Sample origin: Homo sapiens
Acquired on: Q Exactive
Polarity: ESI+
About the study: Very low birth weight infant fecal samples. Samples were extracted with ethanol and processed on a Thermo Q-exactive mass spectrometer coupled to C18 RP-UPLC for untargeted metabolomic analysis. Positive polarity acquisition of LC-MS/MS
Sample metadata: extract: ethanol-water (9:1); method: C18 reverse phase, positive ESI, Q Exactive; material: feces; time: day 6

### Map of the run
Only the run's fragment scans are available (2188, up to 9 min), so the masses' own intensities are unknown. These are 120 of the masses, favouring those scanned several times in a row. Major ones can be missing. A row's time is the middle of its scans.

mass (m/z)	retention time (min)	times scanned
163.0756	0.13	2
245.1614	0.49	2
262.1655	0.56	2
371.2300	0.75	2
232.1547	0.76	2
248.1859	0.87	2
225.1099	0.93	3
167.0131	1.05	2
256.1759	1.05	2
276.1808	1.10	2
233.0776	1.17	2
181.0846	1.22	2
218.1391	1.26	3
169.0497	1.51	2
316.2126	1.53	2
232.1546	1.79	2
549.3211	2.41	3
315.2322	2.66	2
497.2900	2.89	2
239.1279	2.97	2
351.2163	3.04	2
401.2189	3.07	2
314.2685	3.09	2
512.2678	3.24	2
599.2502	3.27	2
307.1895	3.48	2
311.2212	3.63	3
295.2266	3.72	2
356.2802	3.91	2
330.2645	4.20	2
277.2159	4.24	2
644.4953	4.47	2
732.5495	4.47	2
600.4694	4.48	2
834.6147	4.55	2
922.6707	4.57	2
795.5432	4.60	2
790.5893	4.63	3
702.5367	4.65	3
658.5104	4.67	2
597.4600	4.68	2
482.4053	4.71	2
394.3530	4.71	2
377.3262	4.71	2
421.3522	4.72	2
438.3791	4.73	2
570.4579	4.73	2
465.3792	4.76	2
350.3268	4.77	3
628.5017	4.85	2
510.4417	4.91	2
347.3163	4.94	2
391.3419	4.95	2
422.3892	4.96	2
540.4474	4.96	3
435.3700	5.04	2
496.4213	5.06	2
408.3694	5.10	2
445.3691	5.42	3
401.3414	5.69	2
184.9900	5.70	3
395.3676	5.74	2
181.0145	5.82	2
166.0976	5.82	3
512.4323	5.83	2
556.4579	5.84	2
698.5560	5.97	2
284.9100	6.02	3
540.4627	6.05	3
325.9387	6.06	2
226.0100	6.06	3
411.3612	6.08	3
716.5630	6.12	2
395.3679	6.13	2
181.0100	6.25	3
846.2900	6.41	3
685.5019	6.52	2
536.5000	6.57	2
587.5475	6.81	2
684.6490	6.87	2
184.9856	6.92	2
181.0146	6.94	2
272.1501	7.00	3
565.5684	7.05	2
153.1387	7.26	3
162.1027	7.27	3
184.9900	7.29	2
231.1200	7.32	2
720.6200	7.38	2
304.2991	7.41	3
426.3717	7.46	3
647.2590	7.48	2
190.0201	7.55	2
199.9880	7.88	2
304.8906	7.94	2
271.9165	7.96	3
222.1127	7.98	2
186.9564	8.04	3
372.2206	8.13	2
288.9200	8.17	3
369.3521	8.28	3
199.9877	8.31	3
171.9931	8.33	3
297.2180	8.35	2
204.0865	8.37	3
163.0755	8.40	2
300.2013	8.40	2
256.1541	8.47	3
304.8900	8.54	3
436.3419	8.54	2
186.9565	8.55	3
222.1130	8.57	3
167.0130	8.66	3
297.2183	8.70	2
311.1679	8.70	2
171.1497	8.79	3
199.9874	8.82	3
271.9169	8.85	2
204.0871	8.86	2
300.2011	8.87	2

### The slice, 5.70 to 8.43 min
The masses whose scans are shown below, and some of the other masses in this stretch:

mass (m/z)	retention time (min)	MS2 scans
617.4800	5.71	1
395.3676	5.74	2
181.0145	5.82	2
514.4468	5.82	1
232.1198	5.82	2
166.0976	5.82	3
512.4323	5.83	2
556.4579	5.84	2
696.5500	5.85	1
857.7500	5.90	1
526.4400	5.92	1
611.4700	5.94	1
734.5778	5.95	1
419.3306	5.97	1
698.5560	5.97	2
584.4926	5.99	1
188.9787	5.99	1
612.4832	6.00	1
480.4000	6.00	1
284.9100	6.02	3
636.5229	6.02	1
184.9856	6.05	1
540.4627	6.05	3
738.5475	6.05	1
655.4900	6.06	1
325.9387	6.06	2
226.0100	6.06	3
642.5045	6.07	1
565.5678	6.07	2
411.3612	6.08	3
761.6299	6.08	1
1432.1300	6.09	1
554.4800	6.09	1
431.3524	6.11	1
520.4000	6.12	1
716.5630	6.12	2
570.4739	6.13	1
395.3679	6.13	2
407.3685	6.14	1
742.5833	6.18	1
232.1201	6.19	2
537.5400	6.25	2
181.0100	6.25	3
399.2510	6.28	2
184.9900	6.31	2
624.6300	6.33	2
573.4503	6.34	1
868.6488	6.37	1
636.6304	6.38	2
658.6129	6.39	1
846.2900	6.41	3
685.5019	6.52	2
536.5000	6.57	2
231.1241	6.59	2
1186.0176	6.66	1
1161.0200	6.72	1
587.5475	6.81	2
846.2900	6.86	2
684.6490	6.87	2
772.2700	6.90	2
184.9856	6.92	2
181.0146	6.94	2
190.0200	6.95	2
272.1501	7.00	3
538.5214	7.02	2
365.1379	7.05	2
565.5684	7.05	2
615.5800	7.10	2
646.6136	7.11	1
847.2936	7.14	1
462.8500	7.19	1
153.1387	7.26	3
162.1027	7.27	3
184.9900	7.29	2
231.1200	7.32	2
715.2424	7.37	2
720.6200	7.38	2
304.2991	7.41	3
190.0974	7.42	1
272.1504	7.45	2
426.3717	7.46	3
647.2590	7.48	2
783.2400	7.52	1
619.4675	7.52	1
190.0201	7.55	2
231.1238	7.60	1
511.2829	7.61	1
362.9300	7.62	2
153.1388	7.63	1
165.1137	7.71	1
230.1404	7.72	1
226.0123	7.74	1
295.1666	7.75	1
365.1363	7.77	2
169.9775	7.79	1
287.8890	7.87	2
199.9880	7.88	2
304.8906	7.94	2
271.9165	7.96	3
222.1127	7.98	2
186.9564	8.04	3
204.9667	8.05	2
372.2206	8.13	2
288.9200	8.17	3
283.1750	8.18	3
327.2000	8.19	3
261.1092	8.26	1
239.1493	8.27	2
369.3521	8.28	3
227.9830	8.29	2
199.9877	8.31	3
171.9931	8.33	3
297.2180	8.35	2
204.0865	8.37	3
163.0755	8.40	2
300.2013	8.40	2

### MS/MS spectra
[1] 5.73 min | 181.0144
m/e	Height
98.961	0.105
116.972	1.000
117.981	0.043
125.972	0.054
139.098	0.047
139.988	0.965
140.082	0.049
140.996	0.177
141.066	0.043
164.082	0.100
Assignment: Reads as nickel adduct ion (NiC6H9N3+).

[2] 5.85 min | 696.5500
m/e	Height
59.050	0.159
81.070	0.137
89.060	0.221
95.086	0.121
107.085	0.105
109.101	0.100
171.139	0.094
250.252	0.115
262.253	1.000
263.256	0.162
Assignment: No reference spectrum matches. No formula scored well. Low-mass fragments fit 171.139 C10H19O2+, 109.101 C8H13+, 107.085 C8H11+, 95.086 C7H11+, 89.060 C4H9O2+, 81.070 C6H9+, 59.050 C3H7O+. Commonly read as 89.060 (polyethylene glycol unit), though other structures fit.

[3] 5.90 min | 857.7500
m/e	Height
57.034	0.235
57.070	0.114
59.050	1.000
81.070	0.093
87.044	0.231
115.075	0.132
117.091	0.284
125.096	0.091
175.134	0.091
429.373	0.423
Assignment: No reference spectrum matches. No formula scored well. Low-mass fragments fit 87.044 C4H7O2+, 81.070 C6H9+, 59.050 C3H7O+, 57.070 C4H9+, 57.034 C3H5O+.

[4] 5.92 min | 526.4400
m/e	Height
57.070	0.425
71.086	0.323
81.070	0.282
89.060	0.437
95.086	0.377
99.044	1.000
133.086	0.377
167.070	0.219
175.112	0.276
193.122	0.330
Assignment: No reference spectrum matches. No formula scored well. Low-mass fragments fit 95.086 C7H11+, 89.060 C4H9O2+, 81.070 C6H9+, 71.086 C5H11+, 57.070 C4H9+. Commonly read as 89.060 (polyethylene glycol unit), though other structures fit.

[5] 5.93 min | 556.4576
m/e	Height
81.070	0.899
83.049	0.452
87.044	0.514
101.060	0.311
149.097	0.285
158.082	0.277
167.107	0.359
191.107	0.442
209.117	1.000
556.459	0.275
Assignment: Ion formula probably C32H62NO6+.
Annotated peaks:
  81.070 C6H9+
  83.049 C5H7O+
  87.044 C4H7O2+
  101.060 C5H9O2+
  149.097 C10H13O+
  158.082 C7H12NO3+
  167.107 C10H15O2+
  191.107 C12H15O2+
  209.117 C12H17O3+
  556.459 precursor

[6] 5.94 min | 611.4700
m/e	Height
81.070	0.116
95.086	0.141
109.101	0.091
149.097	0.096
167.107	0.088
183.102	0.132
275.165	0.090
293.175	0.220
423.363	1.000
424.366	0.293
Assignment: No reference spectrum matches. Candidate ion formulas, none certain: C39H63O5+, score 0.21. Low-mass fragments fit 109.101 C8H13+, 95.086 C7H11+, 81.070 C6H9+.

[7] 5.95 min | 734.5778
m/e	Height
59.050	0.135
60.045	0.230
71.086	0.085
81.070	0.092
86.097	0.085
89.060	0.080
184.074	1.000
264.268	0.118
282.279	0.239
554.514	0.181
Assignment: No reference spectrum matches. No formula scored well. Precursor loses C6H12O6 to 554.514. Low-mass fragments fit 89.060 C4H9O2+, 86.097 C5H12N+, 81.070 C6H9+, 71.086 C5H11+, 60.045 C2H6NO+, 59.050 C3H7O+.

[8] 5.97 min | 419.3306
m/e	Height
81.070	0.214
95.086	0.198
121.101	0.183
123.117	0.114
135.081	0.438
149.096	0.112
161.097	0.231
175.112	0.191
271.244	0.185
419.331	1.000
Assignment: Ion formula probably C30H43O+.
Annotated peaks:
  81.070 C6H9+
  95.086 C7H11+
  121.101 C9H13+
  123.117 C9H15+
  135.081 C9H11O+
  149.096 C10H13O+
  161.097 C11H13O+
  175.112 C12H15O+
  271.244 C20H31+
  419.331 precursor

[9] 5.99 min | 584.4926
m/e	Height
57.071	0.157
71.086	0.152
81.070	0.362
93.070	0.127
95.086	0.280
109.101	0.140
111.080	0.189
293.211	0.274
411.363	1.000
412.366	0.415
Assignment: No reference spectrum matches. No formula scored well. Low-mass fragments fit 109.101 C8H13+, 95.086 C7H11+, 93.070 C7H9+, 81.070 C6H9+, 71.086 C5H11+, 57.071 C4H9+.

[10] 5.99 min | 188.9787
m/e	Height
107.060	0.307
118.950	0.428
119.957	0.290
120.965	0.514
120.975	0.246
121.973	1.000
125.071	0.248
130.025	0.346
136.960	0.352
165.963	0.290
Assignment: Likely inorganic or metal-containing ion.

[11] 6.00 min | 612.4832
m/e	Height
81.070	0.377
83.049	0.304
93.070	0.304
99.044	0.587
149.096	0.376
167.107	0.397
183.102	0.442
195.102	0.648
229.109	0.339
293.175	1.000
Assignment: Ion formula probably C35H66NO7+.
Annotated peaks:
  81.070 C6H9+
  83.049 C5H7O+
  93.070 C7H9+
  99.044 C5H7O2+
  149.096 C10H13O+
  167.107 C10H15O2+
  183.102 C10H15O3+
  195.102 C11H15O3+
  229.109 C11H17O5+
  293.175 C17H25O4+

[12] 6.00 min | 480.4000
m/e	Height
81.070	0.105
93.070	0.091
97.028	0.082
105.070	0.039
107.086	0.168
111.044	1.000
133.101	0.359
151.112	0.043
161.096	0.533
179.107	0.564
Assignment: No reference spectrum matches. No formula scored well. Low-mass fragments fit 133.101 C10H13+, 107.086 C8H11+, 93.070 C7H9+, 81.070 C6H9+.

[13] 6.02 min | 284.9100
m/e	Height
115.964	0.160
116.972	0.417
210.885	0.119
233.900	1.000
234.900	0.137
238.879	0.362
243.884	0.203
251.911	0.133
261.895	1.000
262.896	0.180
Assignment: Likely inorganic or metal-containing ion.

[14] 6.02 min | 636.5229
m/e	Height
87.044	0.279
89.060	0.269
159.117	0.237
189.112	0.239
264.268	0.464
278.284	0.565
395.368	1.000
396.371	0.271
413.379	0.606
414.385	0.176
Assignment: Ion formula probably C38H70NO6+. This scan alone may not settle the call.
Annotated peaks:
  87.044 C4H7O2+
  159.117 C12H15+
  189.112 C9H17O4+
  264.268 C18H34N+
  278.284 C19H36N+
  413.379 C29H49O+
  414.385 C29H50O+•

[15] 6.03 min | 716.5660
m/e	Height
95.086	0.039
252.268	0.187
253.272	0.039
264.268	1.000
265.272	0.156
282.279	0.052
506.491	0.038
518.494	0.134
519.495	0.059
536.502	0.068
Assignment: Probably HexCer 34:1;O3, C40H77NO9, as [M+H]+.
Annotated peaks:
  252.268 C17H34N+
  264.268 C18H34N+
  282.279 C18H36NO+
  518.494 C34H64NO2+
  536.502 C34H66NO3+

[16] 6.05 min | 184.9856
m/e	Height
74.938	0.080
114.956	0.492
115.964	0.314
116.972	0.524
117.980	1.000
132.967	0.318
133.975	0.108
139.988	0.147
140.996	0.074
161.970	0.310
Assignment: Likely inorganic or metal-containing ion.

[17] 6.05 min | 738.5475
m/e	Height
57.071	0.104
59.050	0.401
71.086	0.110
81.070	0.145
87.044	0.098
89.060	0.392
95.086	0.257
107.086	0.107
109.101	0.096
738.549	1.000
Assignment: Appears at about the same time as scan 15, and the two masses fit one molecule, C40H77NO9, as [M+H]+ there and [M+Na]+ here. Probably HexCer 34:1;O3, C40H77NO9, as [M+Na]+. This ion alone may not settle the call.
Annotated peaks:
  57.071 C4H9+
  59.050 C3H7O+
  71.086 C5H11+
  81.070 C6H9+
  87.044 C4H7O2+
  95.086 C7H11+
  107.086 C8H11+
  109.101 C8H13+
  738.549 precursor

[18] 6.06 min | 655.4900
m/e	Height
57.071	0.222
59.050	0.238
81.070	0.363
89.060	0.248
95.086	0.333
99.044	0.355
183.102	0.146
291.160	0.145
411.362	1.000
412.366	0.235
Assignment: Ion formula probably C39H68NaO6+.
Annotated peaks:
  57.071 C4H9+
  59.050 C3H7O+
  81.070 C6H9+
  95.086 C7H11+
  99.044 C5H7O2+
  183.102 C10H15O3+
  291.160 C17H23O4+

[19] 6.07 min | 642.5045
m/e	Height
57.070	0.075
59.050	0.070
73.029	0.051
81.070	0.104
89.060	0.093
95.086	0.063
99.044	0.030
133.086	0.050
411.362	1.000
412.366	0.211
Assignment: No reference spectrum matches. No formula scored well. Low-mass fragments fit 95.086 C7H11+, 89.060 C4H9O2+, 81.070 C6H9+, 73.029 C3H5O2+, 59.050 C3H7O+, 57.070 C4H9+.

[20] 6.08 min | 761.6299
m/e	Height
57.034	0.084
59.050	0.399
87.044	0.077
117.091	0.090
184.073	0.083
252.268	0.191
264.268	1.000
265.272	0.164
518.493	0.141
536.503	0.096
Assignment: Tentatively the lipid HexCer 36:1;O3 (C42H81NO9, [M+NH4]+).
Annotated peaks:
  57.034 C3H5O+
  59.050 C3H7O+
  87.044 C4H7O2+
  117.091 C6H13O2+
  252.268 C17H34N+
  264.268 C18H34N+
  536.503 C34H66NO3+

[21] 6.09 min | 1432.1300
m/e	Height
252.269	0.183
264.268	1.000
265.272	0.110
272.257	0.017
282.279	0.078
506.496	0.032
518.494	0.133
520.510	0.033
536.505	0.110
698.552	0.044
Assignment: Elutes with scan 15, and the two masses fit one molecule, C40H77NO9, as [M+H]+ there and [2M+H]+ here. The ion is then C80H155N2O18+.
Annotated peaks:
  252.269 C17H34N+
  264.268 C18H34N+
  282.279 C18H36NO+
  518.494 C34H64NO2+

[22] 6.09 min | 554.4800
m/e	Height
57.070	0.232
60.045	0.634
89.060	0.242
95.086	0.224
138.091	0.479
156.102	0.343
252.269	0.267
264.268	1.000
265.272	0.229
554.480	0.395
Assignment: Ion formula probably C33H64NO5+. The call may need more than this one scan.
Possible structures for C33H63NO5 [M+H]+ (probability):
  CC(C)CCCCCCCCCCCC(=O)OC(CCCCCCCCCCC(C)C)CC(=O)NCC(=O)O, p=0.09
  Topostin B-553, CCCCCCCCCCCCCC(CC(=O)NCC(=O)O)OC(=O)CCCCCCCCCCCC(C)C, p=0.07
  not listed, p=0.84
Annotated peaks:
  57.070 C4H9+
  60.045 C2H6NO+
  95.086 C7H11+
  138.091 C8H12NO+
  156.102 C8H14NO2+
  252.269 C17H34N+
  264.268 C18H34N+
  554.480 precursor

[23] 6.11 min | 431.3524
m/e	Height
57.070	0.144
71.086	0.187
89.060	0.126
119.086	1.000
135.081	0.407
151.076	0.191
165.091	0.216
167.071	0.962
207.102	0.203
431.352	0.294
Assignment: Ion formula probably C28H47O3+.
Possible structures for C28H46O3 [M+H]+ (probability):
  CC(=CCC1=C(O)C(C)=C(C)C(=O)C1=O)CCCC(C)CCCC(C)CCCC(C)C, p=0.15
  CC1=C(C)C2=C(CCC(C)(CCCC(C)CCCC(C)CCCC(C)C)O2)C(=O)C1=O, p=0.13
  not listed, p=0.72
Annotated peaks:
  57.070 C4H9+
  71.086 C5H11+
  119.086 C9H11+
  135.081 C9H11O+
  151.076 C9H11O2+
  165.091 C10H13O2+
  167.071 C9H11O3+
  207.102 C12H15O3+
  431.352 precursor

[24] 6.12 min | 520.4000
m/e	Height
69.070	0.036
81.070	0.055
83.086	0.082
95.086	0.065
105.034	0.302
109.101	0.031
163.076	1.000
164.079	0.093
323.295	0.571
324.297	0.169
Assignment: C31H54NO5+; most likely C31H50O5 as [M+NH4]+. No structure assigned.
Possible structures for C31H50O5 [M+NH4]+ (probability):
  CCCCCCCCC=CCCCCCCCC(=O)OCC(C)OCC(C)OC(=O)c1ccccc1 (in silico), p=0.09
  CCCCCCCCC=CCCCCCCCC(=O)OC(C)COC(C)COC(=O)c1ccccc1 (in silico), p=0.06
  not listed, p=0.85
Annotated peaks:
  81.070 C6H9+
  83.086 C6H11+
  95.086 C7H11+
  105.034 C7H5O+
  163.076 C10H11O2+
  323.295 C21H39O2+

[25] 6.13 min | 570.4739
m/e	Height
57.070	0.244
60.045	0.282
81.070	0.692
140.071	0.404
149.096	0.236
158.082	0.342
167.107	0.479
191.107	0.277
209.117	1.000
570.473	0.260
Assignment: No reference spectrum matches. Candidate ion formulas, none certain: C33H64NO6+, score 0.81. Assuming C33H64NO6+: fragments: 209.117 C12H17O3+, 191.107 C12H15O2+, 167.107 C10H15O2+, 158.082 C7H12NO3+, 149.096 C10H13O+, 81.070 C6H9+, 57.070 C4H9+.

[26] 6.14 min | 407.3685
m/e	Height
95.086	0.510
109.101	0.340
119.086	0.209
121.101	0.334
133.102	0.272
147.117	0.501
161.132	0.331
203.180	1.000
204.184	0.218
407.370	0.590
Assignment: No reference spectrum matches. Candidate ion formulas, none certain: C30H47+, score 0.80. Assuming C30H47+: fragment formulas: 203.180 C15H23+, 161.132 C12H17+, 147.117 C11H15+, 133.102 C10H13+, 121.101 C9H13+, 119.086 C9H11+, 109.101 C8H13+, 95.086 C7H11+.

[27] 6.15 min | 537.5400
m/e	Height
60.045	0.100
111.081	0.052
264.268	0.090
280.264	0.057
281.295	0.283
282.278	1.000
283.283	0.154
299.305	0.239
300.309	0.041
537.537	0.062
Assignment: [M+H]+ of C34H68N2O2; probably N-[2-(hexadecanoylamino)ethyl]hexadecanamide, CCCCCCCCCCCCCCCC(=O)NCCNC(=O)CCCCCCCCCCCCCCC or a near isomer.
Annotated peaks:
  60.045 C2H6NO+
  111.081 C7H11O+
  264.268 C18H34N+
  280.264 C18H34NO+
  281.295 C18H37N2+
  282.278 C18H36NO+
  299.305 C18H39N2O+
  537.537 precursor

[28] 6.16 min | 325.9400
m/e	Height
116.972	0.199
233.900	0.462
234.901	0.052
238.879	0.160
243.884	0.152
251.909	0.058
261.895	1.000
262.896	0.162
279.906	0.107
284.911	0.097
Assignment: Likely inorganic or metal-containing ion.

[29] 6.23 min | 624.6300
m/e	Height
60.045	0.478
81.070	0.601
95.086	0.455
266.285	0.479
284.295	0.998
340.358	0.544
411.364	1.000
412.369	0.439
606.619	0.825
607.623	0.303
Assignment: The ion is C40H82NO3+.
Annotated peaks:
  60.045 C2H6NO+
  81.070 C6H9+
  95.086 C7H11+
  266.285 C18H36N+
  284.295 C18H38NO+
  340.358 C22H46NO+
  606.619 C40H80NO2+ (H2O lost)

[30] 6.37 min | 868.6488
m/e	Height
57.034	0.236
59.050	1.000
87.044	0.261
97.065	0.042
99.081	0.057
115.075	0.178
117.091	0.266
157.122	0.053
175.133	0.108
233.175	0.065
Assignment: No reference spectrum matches. No formula scored well. Low-mass fragments fit 87.044 C4H7O2+, 59.050 C3H7O+, 57.034 C3H5O+.

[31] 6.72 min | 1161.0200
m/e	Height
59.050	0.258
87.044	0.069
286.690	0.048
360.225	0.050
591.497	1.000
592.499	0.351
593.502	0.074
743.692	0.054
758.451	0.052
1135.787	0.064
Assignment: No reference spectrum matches. No formula scored well. Low-mass fragments fit 87.044 C4H7O2+, 59.050 C3H7O+.

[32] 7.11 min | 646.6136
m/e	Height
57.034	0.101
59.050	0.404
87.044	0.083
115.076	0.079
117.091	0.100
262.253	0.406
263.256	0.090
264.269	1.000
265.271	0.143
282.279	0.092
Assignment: [M+H]+ of Cer 42:3;O2, C42H79NO3 (rule-based lipid annotation).
Annotated peaks:
  57.034 C3H5O+
  59.050 C3H7O+
  87.044 C4H7O2+
  115.076 C6H11O2+
  117.091 C6H13O2+
  262.253 C18H32N+
  264.269 C18H34N+
  282.279 C18H36NO+

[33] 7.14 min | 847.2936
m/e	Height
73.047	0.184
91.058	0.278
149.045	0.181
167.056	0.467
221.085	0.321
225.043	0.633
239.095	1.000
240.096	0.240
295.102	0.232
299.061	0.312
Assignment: Likely siloxane background ion.

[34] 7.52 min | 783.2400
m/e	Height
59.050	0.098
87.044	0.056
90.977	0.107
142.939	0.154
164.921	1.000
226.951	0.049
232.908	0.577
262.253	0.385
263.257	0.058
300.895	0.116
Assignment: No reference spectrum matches. No formula scored well. Low-mass fragments fit 87.044 C4H7O2+, 59.050 C3H7O+.

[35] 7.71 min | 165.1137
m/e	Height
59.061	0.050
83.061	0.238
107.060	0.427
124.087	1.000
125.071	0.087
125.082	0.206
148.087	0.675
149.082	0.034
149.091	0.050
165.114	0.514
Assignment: The ion is C8H13N4+.
Annotated peaks:
  59.061 C2H7N2+
  83.061 C4H7N2+ (C4H6N2 lost)
  107.060 C6H7N2+ (C2H6N2 lost)
  124.087 C6H10N3+ (C2H3N lost)
  125.082 C5H9N4+ (C3H4 lost)
  148.087 C8H10N3+ (NH3 lost)
  165.114 precursor

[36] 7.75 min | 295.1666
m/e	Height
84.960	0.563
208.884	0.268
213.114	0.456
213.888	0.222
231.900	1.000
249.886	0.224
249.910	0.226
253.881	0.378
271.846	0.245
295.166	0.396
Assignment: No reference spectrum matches. No formula scored well.

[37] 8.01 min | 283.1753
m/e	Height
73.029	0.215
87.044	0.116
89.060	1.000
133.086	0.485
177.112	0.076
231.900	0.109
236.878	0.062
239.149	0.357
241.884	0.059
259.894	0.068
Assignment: Formula C12H26O7, ion [M+H]+. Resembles Hexaethylene glycol (OCCOCCOCCOCCOCCOCCO) but not peak for peak; possibly an isomer.
Annotated peaks:
  87.044 C4H7O2+
  89.060 C4H9O2+
  133.086 C6H13O3+
  177.112 C8H17O4+
  239.149 C10H23O6+ (C2H4O lost)

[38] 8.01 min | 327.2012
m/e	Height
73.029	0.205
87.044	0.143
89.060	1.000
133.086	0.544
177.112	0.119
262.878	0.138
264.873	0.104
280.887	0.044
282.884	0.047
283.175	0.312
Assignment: [M+H]+ of C14H30O8: heptaethylene glycol, OCCOCCOCCOCCOCCOCCOCCO, or an isomer much like it.
Possible structures for C14H30O8 [M+H]+ (probability):
  heptaethylene glycol, OCCOCCOCCOCCOCCOCCOCCO, p=0.48
  not listed, p=0.52
Annotated peaks:
  73.029 C3H5O2+
  87.044 C4H7O2+
  89.060 C4H9O2+
  133.086 C6H13O3+
  177.112 C8H17O4+
  283.175 C12H27O7+ (C2H4O lost)

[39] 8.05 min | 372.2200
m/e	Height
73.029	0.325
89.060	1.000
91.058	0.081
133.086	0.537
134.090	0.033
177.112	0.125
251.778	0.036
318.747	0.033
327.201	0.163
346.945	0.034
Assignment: C15H34NO9+; most likely C15H30O9 as [M+NH4]+. No structure assigned.
Possible structures for C15H30O9 [M+NH4]+ (probability):
  O=COCCOCCOCCOCCOCCOCCOCCO (in silico), p=0.22
  O=C(O)CCOCCOCCOCCOCCOCCOCCO, p=0.05
  not listed, p=0.73
Annotated peaks:
  73.029 C3H5O2+
  89.060 C4H9O2+
  133.086 C6H13O3+
  177.112 C8H17O4+
  327.201 C14H31O8+ (CH3NO lost)

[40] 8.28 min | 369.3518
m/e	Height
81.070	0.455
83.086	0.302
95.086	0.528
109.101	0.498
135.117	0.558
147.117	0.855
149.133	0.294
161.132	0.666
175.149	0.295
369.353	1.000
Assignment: The ion is C27H45+.
Annotated peaks:
  81.070 C6H9+
  83.086 C6H11+
  95.086 C7H11+
  109.101 C8H13+
  135.117 C10H15+
  147.117 C11H15+
  149.133 C11H17+
  161.132 C12H17+
  175.149 C13H19+
  369.353 precursor

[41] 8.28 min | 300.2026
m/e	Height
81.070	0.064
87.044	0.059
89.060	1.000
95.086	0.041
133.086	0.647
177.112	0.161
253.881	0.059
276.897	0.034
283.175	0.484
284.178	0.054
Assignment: C12H26O7, seen as [M+NH4]+; assigned to Hexaethylene glycol, OCCOCCOCCOCCOCCOCCO.
Possible structures for C12H26O7 [M+NH4]+ (probability):
  Hexaethylene glycol, OCCOCCOCCOCCOCCOCCO, p=0.92
  not listed, p=0.08
Annotated peaks:
  81.070 C6H9+
  87.044 C4H7O2+
  89.060 C4H9O2+ (piece *CCOCCO)
  95.086 C7H11+
  133.086 C6H13O3+ (piece *CCOCCOCCO)
  283.175 C12H27O7+ (NH3 lost)

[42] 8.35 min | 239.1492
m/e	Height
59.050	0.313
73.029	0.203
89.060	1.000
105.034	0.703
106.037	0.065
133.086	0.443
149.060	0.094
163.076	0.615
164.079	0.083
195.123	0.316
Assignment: The ion is C10H23O6+. Class: Organooxygen compounds. May be an in-source fragment.
Annotated peaks:
  59.050 C3H7O+
  73.029 C3H5O2+
  89.060 C4H9O2+
  105.034 C7H5O+
  133.086 C6H13O3+
  195.123 C8H19O5+ (C2H4O lost)

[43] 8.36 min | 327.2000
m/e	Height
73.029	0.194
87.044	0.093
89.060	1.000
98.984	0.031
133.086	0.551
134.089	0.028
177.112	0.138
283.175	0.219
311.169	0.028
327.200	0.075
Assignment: [M+H]+ of C14H30O8: heptaethylene glycol, OCCOCCOCCOCCOCCOCCOCCO, or an isomer much like it.
Possible structures for C14H30O8 [M+H]+ (probability):
  heptaethylene glycol, OCCOCCOCCOCCOCCOCCOCCO, p=0.50
  not listed, p=0.50
Annotated peaks:
  73.029 C3H5O2+
  87.044 C4H7O2+
  89.060 C4H9O2+
  133.086 C6H13O3+
  177.112 C8H17O4+
  283.175 C12H27O7+ (C2H4O lost)
  327.200 precursor

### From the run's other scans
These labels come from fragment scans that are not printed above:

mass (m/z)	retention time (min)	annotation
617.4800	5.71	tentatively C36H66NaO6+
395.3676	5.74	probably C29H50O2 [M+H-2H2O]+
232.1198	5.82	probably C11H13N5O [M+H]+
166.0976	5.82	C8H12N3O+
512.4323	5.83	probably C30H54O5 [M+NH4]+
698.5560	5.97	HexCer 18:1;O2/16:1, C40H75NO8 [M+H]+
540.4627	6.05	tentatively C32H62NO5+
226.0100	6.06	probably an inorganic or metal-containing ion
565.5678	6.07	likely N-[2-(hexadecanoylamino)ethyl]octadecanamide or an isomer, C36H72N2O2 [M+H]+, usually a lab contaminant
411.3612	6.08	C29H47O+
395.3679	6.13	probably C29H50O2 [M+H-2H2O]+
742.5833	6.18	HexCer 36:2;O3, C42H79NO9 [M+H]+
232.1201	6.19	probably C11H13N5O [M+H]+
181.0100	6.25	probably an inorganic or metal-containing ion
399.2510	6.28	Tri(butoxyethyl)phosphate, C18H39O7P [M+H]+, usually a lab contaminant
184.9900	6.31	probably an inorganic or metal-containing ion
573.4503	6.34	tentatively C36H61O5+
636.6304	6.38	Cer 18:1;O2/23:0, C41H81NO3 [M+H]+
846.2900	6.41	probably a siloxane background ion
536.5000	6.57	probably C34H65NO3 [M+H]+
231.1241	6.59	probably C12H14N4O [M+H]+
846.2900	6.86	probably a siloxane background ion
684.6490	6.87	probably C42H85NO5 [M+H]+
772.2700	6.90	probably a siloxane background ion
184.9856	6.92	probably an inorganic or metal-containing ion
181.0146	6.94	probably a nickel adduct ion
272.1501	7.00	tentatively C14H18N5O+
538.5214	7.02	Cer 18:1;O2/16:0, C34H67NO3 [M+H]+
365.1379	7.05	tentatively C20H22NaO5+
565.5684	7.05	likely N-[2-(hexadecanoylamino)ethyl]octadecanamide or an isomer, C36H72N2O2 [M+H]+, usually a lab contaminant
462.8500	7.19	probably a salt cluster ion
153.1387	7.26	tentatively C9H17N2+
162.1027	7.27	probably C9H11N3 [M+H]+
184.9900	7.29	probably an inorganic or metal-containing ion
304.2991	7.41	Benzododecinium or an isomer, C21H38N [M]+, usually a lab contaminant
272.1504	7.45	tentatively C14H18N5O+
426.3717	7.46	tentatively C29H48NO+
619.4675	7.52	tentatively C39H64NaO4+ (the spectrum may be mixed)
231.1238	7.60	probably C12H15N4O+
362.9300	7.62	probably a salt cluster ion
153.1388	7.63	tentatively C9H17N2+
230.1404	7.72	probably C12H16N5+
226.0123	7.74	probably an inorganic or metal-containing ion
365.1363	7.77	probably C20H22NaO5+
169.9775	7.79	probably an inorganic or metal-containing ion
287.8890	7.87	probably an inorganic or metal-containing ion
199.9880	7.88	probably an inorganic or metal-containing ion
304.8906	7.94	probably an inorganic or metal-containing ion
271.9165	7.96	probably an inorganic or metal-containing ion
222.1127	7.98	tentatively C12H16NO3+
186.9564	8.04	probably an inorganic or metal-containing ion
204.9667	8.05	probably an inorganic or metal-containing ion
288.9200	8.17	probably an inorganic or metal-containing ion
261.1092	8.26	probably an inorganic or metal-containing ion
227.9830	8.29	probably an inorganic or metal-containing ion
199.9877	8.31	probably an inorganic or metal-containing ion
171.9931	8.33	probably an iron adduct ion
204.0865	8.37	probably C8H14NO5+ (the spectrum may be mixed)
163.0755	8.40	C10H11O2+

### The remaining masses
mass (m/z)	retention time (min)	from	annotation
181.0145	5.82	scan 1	probably a nickel adduct ion
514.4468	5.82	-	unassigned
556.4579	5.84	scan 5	tentatively C32H62NO6+
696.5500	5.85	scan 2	unassigned
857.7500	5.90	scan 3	unassigned
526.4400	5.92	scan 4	unassigned
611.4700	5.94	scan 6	unassigned
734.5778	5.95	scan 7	unassigned
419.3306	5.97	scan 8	tentatively C30H43O+
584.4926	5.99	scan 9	unassigned
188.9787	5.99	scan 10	probably an inorganic or metal-containing ion
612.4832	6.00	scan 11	tentatively C35H66NO7+
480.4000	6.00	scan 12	unassigned
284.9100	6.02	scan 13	probably an inorganic or metal-containing ion
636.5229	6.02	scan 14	tentatively C38H70NO6+
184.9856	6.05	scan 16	probably an inorganic or metal-containing ion
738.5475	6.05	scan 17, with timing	probably [M+Na]+ of the molecule that gives 716.5630 (likely HexCer 34:1;O3)
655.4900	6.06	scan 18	tentatively C39H68NaO6+
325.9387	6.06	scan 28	probably an inorganic or metal-containing ion
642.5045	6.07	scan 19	unassigned
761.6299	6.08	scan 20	tentatively HexCer 36:1;O3, C42H81NO9 [M+NH4]+
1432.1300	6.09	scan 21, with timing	probably [2M+H]+ of the molecule that gives 716.5630 (likely HexCer 34:1;O3)
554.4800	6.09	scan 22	tentatively C33H64NO5+
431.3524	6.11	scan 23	tentatively C28H47O3+
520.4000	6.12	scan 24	probably C31H50O5 [M+NH4]+
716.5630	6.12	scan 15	likely HexCer 34:1;O3, C40H77NO9 [M+H]+
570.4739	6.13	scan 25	unassigned
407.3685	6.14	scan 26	unassigned
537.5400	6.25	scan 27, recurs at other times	likely N-[2-(hexadecanoylamino)ethyl]hexadecanamide or an isomer, C34H68N2O2 [M+H]+, usually a lab contaminant (perhaps background, or a peak's tail)
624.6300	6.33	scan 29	C40H82NO3+
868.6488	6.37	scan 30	unassigned
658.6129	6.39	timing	probably [M+Na]+ of the molecule that gives 636.6304 (Cer 18:1;O2/23:0)
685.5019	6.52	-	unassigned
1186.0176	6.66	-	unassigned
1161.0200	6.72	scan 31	unassigned
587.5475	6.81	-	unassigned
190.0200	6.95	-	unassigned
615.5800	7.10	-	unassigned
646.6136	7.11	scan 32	Cer 42:3;O2, C42H79NO3 [M+H]+
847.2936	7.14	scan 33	probably a siloxane background ion
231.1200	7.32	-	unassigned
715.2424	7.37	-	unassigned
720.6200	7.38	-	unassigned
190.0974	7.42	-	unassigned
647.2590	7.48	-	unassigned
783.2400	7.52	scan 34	unassigned
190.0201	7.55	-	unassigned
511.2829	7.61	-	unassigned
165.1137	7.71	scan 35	C8H13N4+
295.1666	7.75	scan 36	unassigned
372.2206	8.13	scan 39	probably C15H30O9 [M+NH4]+
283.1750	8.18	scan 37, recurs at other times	tentatively Hexaethylene glycol or an isomer, C12H26O7 [M+H]+, usually a lab contaminant (perhaps background, or a peak's tail)
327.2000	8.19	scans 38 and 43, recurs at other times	heptaethylene glycol or an isomer, C14H30O8 [M+H]+, usually a lab contaminant (perhaps background, or a peak's tail)
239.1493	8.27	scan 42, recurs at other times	C10H23O6+ (perhaps background, or a peak's tail)
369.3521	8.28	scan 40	C27H45+
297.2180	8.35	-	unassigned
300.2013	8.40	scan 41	Hexaethylene glycol, C12H26O7 [M+NH4]+, usually a lab contaminant

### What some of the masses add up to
- At 6.12 min, 3 masses probably come from one molecule, likely HexCer 34:1;O3 (C40H77NO9): 716.5630 [M+H]+, 738.5475 [M+Na]+ and 1432.1300 [2M+H]+.
- At 6.38 min, 2 masses probably come from one molecule, Cer 18:1;O2/23:0 (C41H81NO3): 636.6304 [M+H]+ and 658.6129 [M+Na]+.